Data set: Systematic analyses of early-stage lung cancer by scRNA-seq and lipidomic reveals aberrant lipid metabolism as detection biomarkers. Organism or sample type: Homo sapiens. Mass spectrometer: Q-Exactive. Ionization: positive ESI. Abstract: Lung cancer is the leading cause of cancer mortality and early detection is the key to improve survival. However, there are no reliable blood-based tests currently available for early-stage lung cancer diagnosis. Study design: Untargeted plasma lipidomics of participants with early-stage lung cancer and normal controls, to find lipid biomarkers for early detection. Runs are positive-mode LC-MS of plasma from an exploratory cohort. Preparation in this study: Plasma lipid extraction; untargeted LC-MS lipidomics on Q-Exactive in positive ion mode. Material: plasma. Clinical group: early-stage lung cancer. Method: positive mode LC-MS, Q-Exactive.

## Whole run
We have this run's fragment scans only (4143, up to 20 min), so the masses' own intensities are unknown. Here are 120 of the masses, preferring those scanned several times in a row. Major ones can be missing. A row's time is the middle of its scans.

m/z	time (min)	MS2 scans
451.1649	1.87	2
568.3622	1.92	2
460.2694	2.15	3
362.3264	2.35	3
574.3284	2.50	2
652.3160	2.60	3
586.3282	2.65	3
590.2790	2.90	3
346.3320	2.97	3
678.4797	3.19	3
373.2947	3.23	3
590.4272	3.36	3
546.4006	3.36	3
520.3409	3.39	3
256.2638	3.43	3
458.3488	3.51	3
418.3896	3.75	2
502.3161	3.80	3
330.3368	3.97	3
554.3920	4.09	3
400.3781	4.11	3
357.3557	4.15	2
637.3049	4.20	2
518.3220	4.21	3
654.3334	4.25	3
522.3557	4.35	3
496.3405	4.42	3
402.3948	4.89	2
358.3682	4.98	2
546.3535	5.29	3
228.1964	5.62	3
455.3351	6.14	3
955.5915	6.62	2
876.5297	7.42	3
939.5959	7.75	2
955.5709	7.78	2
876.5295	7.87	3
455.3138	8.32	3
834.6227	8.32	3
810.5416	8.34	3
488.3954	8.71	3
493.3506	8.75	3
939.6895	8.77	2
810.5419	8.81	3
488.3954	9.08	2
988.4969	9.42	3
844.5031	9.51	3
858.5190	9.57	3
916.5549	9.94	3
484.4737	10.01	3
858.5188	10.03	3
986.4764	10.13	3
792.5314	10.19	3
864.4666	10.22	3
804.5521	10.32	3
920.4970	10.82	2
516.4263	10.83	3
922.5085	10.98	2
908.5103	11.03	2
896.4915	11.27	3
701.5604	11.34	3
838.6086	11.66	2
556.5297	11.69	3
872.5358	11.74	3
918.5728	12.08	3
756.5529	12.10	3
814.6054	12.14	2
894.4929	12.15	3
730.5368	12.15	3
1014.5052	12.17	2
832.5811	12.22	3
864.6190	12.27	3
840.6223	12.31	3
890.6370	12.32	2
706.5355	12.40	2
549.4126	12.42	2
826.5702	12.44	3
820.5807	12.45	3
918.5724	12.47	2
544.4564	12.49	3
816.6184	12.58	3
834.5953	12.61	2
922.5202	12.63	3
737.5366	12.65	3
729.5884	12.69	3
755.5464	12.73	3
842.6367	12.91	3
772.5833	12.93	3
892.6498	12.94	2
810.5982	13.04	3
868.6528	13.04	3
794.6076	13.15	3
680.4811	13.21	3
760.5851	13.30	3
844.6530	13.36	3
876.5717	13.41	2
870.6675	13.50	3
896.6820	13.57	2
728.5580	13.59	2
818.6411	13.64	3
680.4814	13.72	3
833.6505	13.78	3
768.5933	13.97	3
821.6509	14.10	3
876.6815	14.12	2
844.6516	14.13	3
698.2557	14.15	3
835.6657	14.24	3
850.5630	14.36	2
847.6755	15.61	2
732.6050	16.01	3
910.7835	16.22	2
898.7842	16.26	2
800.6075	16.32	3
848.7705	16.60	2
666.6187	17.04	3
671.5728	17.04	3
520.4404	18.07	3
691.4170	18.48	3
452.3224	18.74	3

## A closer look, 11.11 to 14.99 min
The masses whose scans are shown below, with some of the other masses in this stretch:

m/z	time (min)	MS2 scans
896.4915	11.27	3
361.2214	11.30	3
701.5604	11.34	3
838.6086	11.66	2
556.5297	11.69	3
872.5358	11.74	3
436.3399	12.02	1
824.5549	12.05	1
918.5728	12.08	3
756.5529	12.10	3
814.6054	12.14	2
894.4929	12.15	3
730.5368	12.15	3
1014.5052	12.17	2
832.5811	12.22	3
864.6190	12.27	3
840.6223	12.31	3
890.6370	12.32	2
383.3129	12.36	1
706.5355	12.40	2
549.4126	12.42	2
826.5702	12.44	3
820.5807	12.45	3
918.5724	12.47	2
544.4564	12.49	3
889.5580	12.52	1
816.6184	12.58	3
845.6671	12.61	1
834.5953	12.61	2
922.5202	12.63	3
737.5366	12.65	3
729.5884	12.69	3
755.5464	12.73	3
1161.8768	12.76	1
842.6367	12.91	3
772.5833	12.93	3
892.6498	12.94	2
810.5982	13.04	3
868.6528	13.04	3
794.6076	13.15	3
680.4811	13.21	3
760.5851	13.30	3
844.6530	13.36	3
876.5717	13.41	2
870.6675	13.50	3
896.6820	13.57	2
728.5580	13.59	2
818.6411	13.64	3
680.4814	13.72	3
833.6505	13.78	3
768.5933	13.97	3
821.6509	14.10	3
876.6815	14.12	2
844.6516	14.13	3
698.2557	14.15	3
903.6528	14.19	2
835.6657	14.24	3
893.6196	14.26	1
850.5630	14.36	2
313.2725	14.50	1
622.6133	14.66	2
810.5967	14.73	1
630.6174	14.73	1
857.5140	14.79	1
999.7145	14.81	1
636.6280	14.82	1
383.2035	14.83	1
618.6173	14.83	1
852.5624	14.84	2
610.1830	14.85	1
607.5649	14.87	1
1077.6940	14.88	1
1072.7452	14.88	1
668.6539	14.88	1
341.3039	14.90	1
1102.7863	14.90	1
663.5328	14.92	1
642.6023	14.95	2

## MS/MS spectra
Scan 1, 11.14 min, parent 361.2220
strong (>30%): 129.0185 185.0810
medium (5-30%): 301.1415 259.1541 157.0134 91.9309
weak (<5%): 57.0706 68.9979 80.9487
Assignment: [M+H]+ of C18H32O7; probably Tributyl citrate, CCCCOC(=O)CC(O)(CC(=O)OCCCC)C(=O)OCCCC or a near isomer. Likely class: Carboxylic acids and derivatives.
Structure candidates for C18H32O7 [M+H]+, most likely first:
- Tributyl citrate, CCCCOC(=O)CC(O)(CC(=O)OCCCC)C(=O)OCCCC: 0.44
- tris(2-methylpropyl) 2-hydroxypropane-1,2,3-tricarboxylate, CC(C)COC(=O)CC(O)(CC(=O)OCC(C)C)C(=O)OCC(C)C: 0.05
- not listed: 0.51
Peak formulas, by exact mass:
- m/z 259.1541 C13H23O5+
- m/z 185.0810 C9H13O4+
- m/z 157.0134 C6H5O5+
- m/z 129.0185 C5H5O4+

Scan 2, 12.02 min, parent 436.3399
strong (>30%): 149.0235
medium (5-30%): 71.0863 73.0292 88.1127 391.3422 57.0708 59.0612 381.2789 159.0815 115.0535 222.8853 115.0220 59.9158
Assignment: [M+NH4]+ of C26H42O4; probably Diisononyl phthalate, CC(C)CCCCCCOC(=O)c1ccccc1C(=O)OCCCCCCC(C)C or a near isomer. Likely class: Benzene and substituted derivatives.
Structure candidates for C26H42O4 [M+NH4]+, most likely first:
- Diisononyl phthalate, CC(C)CCCCCCOC(=O)c1ccccc1C(=O)OCCCCCCC(C)C: 0.38
- Bis(3,5,5-trimethylhexyl) phthalate, CC(CCOC(=O)c1ccccc1C(=O)OCCC(C)CC(C)(C)C)CC(C)(C)C: 0.06
- Dinonyl phthalate, CCCCCCCCCOC(=O)c1ccccc1C(=O)OCCCCCCCCC: 0.04
- not listed: 0.52
Peak formulas, by exact mass:
- m/z 159.0815 C11H11O+
- m/z 149.0235 C8H5O3+
- m/z 115.0535 C9H7+
- m/z 73.0292 C3H5O2+
- m/z 71.0863 C5H11+
- m/z 57.0708 C4H9+

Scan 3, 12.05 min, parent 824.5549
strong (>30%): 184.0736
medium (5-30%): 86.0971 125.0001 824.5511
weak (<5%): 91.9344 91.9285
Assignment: Likely the lipid PC 36:2 (C44H84NO8P, [M+K]+). Another ion of the same compound would help confirm this.
Peak formulas, by exact mass:
- m/z 824.5511 precursor
- m/z 86.0971 C5H12N+

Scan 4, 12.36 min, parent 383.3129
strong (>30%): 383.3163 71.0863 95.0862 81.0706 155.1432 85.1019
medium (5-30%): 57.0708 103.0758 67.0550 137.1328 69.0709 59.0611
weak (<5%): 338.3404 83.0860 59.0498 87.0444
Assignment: Ion formula C23H43O4+; adduct and structure open. Likely class: Glycerolipids. Possibly formed in the source.
Peak formulas, by exact mass:
- m/z 383.3163 precursor
- m/z 155.1432 C10H19O+
- m/z 137.1328 C10H17+
- m/z 103.0758 C5H11O2+
- m/z 95.0862 C7H11+
- m/z 87.0444 C4H7O2+
- m/z 85.1019 C6H13+
- m/z 83.0860 C6H11+
- m/z 81.0706 C6H9+
- m/z 71.0863 C5H11+
- m/z 69.0709 C5H9+
- m/z 67.0550 C5H7+
- m/z 59.0498 C3H7O+
- m/z 57.0708 C4H9+

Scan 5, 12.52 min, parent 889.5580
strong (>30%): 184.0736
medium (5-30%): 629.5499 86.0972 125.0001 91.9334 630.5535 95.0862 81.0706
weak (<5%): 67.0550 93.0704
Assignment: By mass alone: 95.0862 C7H11+, 86.0972 C5H12N+, 81.0706 C6H9+. No formula scored well. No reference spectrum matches.

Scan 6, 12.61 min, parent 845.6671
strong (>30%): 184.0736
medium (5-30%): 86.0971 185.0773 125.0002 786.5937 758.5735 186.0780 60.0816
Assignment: By mass alone: 86.0971 C5H12N+, 60.0816 C3H10N+. No formula scored well. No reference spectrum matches.

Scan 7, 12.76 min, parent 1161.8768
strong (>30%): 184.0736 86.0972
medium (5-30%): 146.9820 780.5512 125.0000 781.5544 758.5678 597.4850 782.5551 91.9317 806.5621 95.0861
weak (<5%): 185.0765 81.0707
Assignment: By mass alone: 95.0861 C7H11+, 86.0972 C5H12N+. No formula scored well. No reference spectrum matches.

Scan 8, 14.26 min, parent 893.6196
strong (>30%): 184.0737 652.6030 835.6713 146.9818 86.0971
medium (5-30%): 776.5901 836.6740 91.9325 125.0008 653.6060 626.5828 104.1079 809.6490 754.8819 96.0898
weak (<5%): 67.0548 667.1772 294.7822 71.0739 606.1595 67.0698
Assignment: By mass alone: 104.1079 C5H14NO+, 86.0971 C5H12N+. No formula scored well. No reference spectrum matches.

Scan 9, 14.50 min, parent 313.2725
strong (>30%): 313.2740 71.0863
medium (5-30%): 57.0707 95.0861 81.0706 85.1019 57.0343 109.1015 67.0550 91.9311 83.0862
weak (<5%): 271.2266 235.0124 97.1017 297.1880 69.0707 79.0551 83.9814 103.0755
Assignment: Tentative composition C19H37O3+. Possibly formed in the source.
Peak formulas, by exact mass:
- m/z 313.2740 precursor
- m/z 271.2266 C16H31O3+
- m/z 109.1015 C8H13+
- m/z 103.0755 C5H11O2+
- m/z 97.1017 C7H13+
- m/z 95.0861 C7H11+
- m/z 85.1019 C6H13+
- m/z 83.0862 C6H11+
- m/z 81.0706 C6H9+
- m/z 79.0551 C6H7+
- m/z 71.0863 C5H11+
- m/z 69.0707 C5H9+
- m/z 67.0550 C5H7+
- m/z 57.0707 C4H9+
- m/z 57.0343 C3H5O+

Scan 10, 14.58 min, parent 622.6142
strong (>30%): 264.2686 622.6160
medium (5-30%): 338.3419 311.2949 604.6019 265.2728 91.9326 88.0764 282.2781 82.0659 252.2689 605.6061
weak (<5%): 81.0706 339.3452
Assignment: ceramide; Cer 18:1;O2/22:0; C40H79NO3; [M+H]+. Double-bond positions are not determined.
Peak formulas, by exact mass:
- m/z 622.6160 precursor
- m/z 604.6019 C40H78NO2+
- m/z 338.3419 C22H44NO+
- m/z 311.2949 C20H39O2+
- m/z 282.2781 C18H36NO+
- m/z 264.2686 C18H34N+
- m/z 252.2689 C17H34N+
- m/z 88.0764 C4H10NO+
- m/z 82.0659 C5H8N+
- m/z 81.0706 C6H9+

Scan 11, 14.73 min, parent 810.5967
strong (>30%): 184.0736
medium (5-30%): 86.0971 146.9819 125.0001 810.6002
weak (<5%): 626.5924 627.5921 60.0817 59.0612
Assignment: Likely formula C46H84NO8P ([M+H]+, ion C46H85NO8P+). Likely class: Glycerophospholipids.
Peak formulas, by exact mass:
- m/z 810.6002 precursor
- m/z 626.5924 C42H76NO2+
- m/z 184.0736 C5H15NO4P+
- m/z 125.0001 C2H6O4P+
- m/z 86.0971 C5H12N+

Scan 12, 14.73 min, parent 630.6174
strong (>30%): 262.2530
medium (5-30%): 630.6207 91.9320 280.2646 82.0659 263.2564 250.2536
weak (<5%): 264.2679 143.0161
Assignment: Ion formula C42H80NO2+; adduct and structure open. Likely class: Fatty Acyls.
Peak formulas, by exact mass:
- m/z 630.6207 precursor
- m/z 280.2646 C18H34NO+
- m/z 264.2679 C18H34N+
- m/z 262.2530 C18H32N+
- m/z 250.2536 C17H32N+
- m/z 82.0659 C5H8N+

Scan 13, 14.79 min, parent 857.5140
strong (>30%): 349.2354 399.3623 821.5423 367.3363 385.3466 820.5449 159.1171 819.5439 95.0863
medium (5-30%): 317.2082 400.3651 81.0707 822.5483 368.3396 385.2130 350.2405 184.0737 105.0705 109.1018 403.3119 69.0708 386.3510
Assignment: Precursor loses HCl to 821.5423. By mass alone: 159.1171 C12H15+, 109.1018 C8H13+, 105.0705 C8H9+, 95.0863 C7H11+, 81.0707 C6H9+, 69.0708 C5H9+. No formula scored well. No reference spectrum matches.

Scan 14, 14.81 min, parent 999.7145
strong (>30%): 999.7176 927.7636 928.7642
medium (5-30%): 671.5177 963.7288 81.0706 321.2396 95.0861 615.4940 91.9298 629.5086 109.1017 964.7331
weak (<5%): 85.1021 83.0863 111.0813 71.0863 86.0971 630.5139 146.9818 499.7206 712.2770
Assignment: By mass alone: 109.1017 C8H13+, 95.0861 C7H11+, 85.1021 C6H13+, 83.0863 C6H11+, 81.0706 C6H9+. No formula scored well. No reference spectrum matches.

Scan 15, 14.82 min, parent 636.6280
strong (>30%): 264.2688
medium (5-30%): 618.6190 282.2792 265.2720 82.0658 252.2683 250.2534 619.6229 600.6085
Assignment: Cer 18:1;O2/23:0, C41H81NO3, [M+H]+; ceramide by its class-specific fragments. Double-bond positions are not determined.
Peak formulas, by exact mass:
- m/z 618.6190 C41H80NO2+
- m/z 600.6085 C41H78NO+
- m/z 282.2792 C18H36NO+
- m/z 264.2688 C18H34N+
- m/z 252.2683 C17H34N+
- m/z 250.2534 C17H32N+
- m/z 82.0658 C5H8N+

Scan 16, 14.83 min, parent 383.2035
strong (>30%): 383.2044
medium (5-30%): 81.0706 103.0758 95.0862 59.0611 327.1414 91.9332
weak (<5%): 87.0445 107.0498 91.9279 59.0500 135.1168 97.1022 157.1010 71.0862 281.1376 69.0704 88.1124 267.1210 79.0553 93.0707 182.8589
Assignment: Likely Tributyl citrate, CCCCOC(=O)CC(O)(CC(=O)OCCCC)C(=O)OCCCC (C18H32O7, [M+Na]+). Likely class: Carboxylic acids and derivatives. Another ion of the same compound would help confirm this.
Peak formulas, by exact mass:
- m/z 383.2044 precursor
- m/z 327.1414 C14H24NaO7+
- m/z 267.1210 C12H20NaO5+
- m/z 157.1010 C12H13+
- m/z 135.1168 C10H15+
- m/z 107.0498 C7H7O+
- m/z 103.0758 C5H11O2+ (piece *C(=O)OCCCC)
- m/z 97.1022 C7H13+
- m/z 95.0862 C7H11+
- m/z 93.0707 C7H9+
- m/z 87.0445 C4H7O2+
- m/z 81.0706 C6H9+
- m/z 79.0553 C6H7+
- m/z 71.0862 C5H11+
- m/z 69.0704 C5H9+
- m/z 59.0500 C3H7O+

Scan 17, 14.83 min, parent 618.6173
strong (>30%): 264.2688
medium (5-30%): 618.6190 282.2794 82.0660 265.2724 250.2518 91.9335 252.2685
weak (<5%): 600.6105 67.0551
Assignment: Comes out with scan 15, and together they fit one molecule, C41H81NO3, as [M+H]+ there and [M+H-H2O]+ here. That would make the ion C41H80NO2+.
Peak formulas, by exact mass:
- m/z 618.6190 precursor
- m/z 600.6105 C41H78NO+
- m/z 282.2794 C18H36NO+
- m/z 264.2688 C18H34N+
- m/z 252.2685 C17H34N+
- m/z 82.0660 C5H8N+
- m/z 67.0551 C5H7+

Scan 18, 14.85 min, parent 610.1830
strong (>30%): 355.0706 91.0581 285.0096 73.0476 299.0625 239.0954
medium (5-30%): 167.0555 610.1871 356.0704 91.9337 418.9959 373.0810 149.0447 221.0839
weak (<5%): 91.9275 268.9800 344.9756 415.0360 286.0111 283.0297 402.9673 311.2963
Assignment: Reads as siloxane background ion.

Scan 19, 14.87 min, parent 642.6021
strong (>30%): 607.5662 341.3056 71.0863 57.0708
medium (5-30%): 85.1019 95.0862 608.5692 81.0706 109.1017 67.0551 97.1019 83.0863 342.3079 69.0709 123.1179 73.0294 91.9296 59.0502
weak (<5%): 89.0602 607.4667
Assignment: Lipid: DG 18:0_18:0 (C39H76O5, [M+NH4]+).
Peak formulas, by exact mass:
- m/z 607.5662 C39H75O4+
- m/z 341.3056 C21H41O3+
- m/z 123.1179 C9H15+
- m/z 109.1017 C8H13+
- m/z 97.1019 C7H13+
- m/z 95.0862 C7H11+
- m/z 85.1019 C6H13+
- m/z 83.0863 C6H11+
- m/z 81.0706 C6H9+
- m/z 73.0294 C3H5O2+
- m/z 71.0863 C5H11+
- m/z 69.0709 C5H9+
- m/z 67.0551 C5H7+
- m/z 59.0502 C3H7O+
- m/z 57.0708 C4H9+

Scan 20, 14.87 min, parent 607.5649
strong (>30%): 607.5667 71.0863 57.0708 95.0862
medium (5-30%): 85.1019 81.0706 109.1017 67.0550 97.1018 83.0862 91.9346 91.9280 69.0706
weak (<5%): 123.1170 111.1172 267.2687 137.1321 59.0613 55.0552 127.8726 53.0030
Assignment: Elutes with scan 19, and the two masses fit one molecule, C39H76O5, as [M+NH4]+ there and [M+H-H2O]+ here. That would make the ion C39H75O4+.
Peak formulas, by exact mass:
- m/z 607.5667 precursor
- m/z 267.2687 C18H35O+
- m/z 137.1321 C10H17+
- m/z 123.1170 C9H15+
- m/z 111.1172 C8H15+
- m/z 109.1017 C8H13+
- m/z 97.1018 C7H13+
- m/z 95.0862 C7H11+
- m/z 85.1019 C6H13+
- m/z 83.0862 C6H11+
- m/z 81.0706 C6H9+
- m/z 71.0863 C5H11+
- m/z 69.0706 C5H9+
- m/z 67.0550 C5H7+
- m/z 57.0708 C4H9+
- m/z 55.0552 C4H7+

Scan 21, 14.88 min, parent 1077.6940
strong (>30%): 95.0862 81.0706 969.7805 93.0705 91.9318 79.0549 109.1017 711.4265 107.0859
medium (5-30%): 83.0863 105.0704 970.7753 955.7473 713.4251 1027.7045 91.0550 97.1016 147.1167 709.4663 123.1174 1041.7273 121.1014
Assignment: Precursor loses HCl to 1041.7273. By mass alone: 123.1174 C9H15+, 121.1014 C9H13+, 109.1017 C8H13+, 107.0859 C8H11+, 105.0704 C8H9+, 97.1016 C7H13+, 95.0862 C7H11+, 93.0705 C7H9+, 91.0550 C7H7+, 83.0863 C6H11+, 81.0706 C6H9+, 79.0549 C6H7+. Commonly read as 91.0550 (benzyl or tropylium), though other structures fit. No formula scored well. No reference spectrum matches.

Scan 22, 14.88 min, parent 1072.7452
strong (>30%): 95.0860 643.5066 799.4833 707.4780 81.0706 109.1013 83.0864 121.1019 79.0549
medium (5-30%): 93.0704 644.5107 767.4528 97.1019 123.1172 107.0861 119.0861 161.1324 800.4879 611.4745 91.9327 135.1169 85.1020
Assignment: By mass alone: 123.1172 C9H15+, 121.1019 C9H13+, 119.0861 C9H11+, 109.1013 C8H13+, 107.0861 C8H11+, 97.1019 C7H13+, 95.0860 C7H11+, 93.0704 C7H9+, 85.1020 C6H13+, 83.0864 C6H11+, 81.0706 C6H9+, 79.0549 C6H7+. No formula scored well. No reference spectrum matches.

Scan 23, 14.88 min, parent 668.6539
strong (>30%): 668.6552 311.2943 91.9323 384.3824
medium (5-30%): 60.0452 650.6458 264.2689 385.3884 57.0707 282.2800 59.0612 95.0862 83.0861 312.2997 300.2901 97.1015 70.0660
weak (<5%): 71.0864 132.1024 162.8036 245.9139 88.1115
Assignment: Likely formula C42H85NO4 ([M+H]+, ion C42H86NO4+).
Peak formulas, by exact mass:
- m/z 668.6552 precursor
- m/z 650.6458 C42H84NO3+
- m/z 384.3824 C24H50NO2+
- m/z 311.2943 C20H39O2+
- m/z 300.2901 C18H38NO2+
- m/z 282.2800 C18H36NO+
- m/z 264.2689 C18H34N+
- m/z 132.1024 C6H14NO2+
- m/z 97.1015 C7H13+
- m/z 95.0862 C7H11+
- m/z 88.1115 C5H14N+
- m/z 83.0861 C6H11+
- m/z 71.0864 C5H11+
- m/z 70.0660 C4H8N+
- m/z 60.0452 C2H6NO+
- m/z 57.0707 C4H9+

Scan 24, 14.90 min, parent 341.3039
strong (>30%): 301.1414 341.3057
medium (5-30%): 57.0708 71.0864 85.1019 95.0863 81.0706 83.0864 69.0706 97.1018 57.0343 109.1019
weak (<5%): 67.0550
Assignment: Tentative composition C21H41O3+. Possibly formed in the source.

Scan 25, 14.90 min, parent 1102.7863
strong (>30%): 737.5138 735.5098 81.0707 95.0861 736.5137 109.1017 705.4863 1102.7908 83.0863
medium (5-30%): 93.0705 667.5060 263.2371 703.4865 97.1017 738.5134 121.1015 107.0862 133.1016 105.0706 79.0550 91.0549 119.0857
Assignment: By mass alone: 133.1016 C10H13+, 121.1015 C9H13+, 119.0857 C9H11+, 109.1017 C8H13+, 107.0862 C8H11+, 105.0706 C8H9+, 97.1017 C7H13+, 95.0861 C7H11+, 93.0705 C7H9+, 91.0549 C7H7+, 83.0863 C6H11+, 81.0707 C6H9+, 79.0550 C6H7+. Commonly read as 91.0549 (benzyl or tropylium), though other structures fit. No formula scored well. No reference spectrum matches.

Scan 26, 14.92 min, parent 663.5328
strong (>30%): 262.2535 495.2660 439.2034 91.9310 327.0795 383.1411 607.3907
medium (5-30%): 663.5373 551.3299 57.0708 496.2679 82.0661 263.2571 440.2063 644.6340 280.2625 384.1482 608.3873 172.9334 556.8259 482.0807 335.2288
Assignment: Comes out with scan 19, and together they fit one molecule, C39H76O5, as [M+NH4]+ there and [M+K]+ here. From this scan alone: By mass alone: 82.0661 C5H8N+, 57.0708 C4H9+. No formula scored well. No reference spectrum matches.

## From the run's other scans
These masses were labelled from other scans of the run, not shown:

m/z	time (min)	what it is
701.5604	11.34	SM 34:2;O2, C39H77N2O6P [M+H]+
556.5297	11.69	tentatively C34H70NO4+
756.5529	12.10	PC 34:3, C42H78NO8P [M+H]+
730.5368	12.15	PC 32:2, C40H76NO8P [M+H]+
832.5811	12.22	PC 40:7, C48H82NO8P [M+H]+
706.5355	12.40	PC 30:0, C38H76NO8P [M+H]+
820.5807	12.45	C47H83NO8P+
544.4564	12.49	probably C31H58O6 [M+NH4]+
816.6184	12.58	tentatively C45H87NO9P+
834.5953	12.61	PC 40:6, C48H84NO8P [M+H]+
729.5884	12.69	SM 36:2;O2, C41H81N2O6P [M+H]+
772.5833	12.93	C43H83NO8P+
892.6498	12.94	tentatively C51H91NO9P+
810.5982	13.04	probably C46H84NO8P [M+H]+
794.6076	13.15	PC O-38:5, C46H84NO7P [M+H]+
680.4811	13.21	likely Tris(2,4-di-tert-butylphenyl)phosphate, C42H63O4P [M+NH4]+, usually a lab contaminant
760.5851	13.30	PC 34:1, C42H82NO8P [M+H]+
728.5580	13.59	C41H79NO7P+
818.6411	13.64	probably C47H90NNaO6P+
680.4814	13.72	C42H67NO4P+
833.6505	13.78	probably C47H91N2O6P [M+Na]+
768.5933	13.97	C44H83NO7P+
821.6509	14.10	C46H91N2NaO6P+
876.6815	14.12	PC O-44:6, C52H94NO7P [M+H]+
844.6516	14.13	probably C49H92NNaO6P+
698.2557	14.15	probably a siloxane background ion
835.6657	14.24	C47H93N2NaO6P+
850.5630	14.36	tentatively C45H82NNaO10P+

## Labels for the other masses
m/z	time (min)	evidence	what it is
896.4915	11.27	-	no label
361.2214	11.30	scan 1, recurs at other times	likely Tributyl citrate or an isomer, C18H32O7 [M+H]+, usually a lab contaminant (perhaps background, or a peak's tail)
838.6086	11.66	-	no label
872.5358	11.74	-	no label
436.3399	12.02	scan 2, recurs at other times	likely Diisononyl phthalate or an isomer, C26H42O4 [M+NH4]+, usually a lab contaminant (perhaps background, or a peak's tail)
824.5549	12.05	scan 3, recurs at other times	likely PC 36:2, C44H84NO8P [M+K]+ (perhaps background, or a peak's tail)
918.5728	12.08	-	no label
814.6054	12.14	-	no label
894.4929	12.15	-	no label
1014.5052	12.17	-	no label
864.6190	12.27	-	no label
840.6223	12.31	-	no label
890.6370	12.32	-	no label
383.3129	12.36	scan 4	C23H43O4+
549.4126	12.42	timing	probably [M+Na]+ of the molecule that gives 544.4564 (C31H58O6)
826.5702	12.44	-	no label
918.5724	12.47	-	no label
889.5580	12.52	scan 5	no label
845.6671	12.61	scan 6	no label
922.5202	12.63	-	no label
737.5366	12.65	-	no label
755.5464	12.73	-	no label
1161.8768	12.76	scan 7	no label
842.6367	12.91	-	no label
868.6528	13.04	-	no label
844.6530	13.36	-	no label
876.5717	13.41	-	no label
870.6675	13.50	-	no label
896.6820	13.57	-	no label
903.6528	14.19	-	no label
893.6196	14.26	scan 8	no label
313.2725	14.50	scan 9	tentatively C19H37O3+
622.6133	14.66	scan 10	Cer 18:1;O2/22:0, C40H79NO3 [M+H]+
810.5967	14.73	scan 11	probably C46H84NO8P [M+H]+
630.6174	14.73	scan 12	C42H80NO2+
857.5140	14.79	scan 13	no label
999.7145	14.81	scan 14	no label
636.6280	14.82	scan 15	Cer 18:1;O2/23:0, C41H81NO3 [M+H]+
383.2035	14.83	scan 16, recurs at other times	likely Tributyl citrate, C18H32O7 [M+Na]+, usually a lab contaminant (perhaps background, or a peak's tail)
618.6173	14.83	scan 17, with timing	probably [M+H-H2O]+ of the molecule that gives 636.6280 (Cer 18:1;O2/23:0)
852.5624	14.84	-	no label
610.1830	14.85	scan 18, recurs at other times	probably a siloxane background ion (perhaps background, or a peak's tail)
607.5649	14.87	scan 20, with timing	probably [M+H-H2O]+ of the molecule that gives 642.6023 (DG 18:0_18:0)
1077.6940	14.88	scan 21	no label
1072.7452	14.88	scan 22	no label
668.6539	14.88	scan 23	probably C42H85NO4 [M+H]+
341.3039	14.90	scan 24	tentatively C21H41O3+
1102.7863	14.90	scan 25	no label
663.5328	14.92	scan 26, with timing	probably [M+K]+ of the molecule that gives 642.6023 (DG 18:0_18:0)
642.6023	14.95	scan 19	DG 18:0_18:0, C39H76O5 [M+NH4]+

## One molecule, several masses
- At 12.49 min, 2 masses probably come from one molecule, C31H58O6: 544.4564 [M+NH4]+ and 549.4126 [M+Na]+.
- At 14.82 min, 2 masses probably come from one molecule, Cer 18:1;O2/23:0 (C41H81NO3): 636.6280 [M+H]+ and 618.6173 [M+H-H2O]+.
- At 14.95 min, 3 masses probably come from one molecule, DG 18:0_18:0 (C39H76O5): 642.6023 [M+NH4]+, 663.5328 [M+K]+ and 607.5649 [M+H-H2O]+.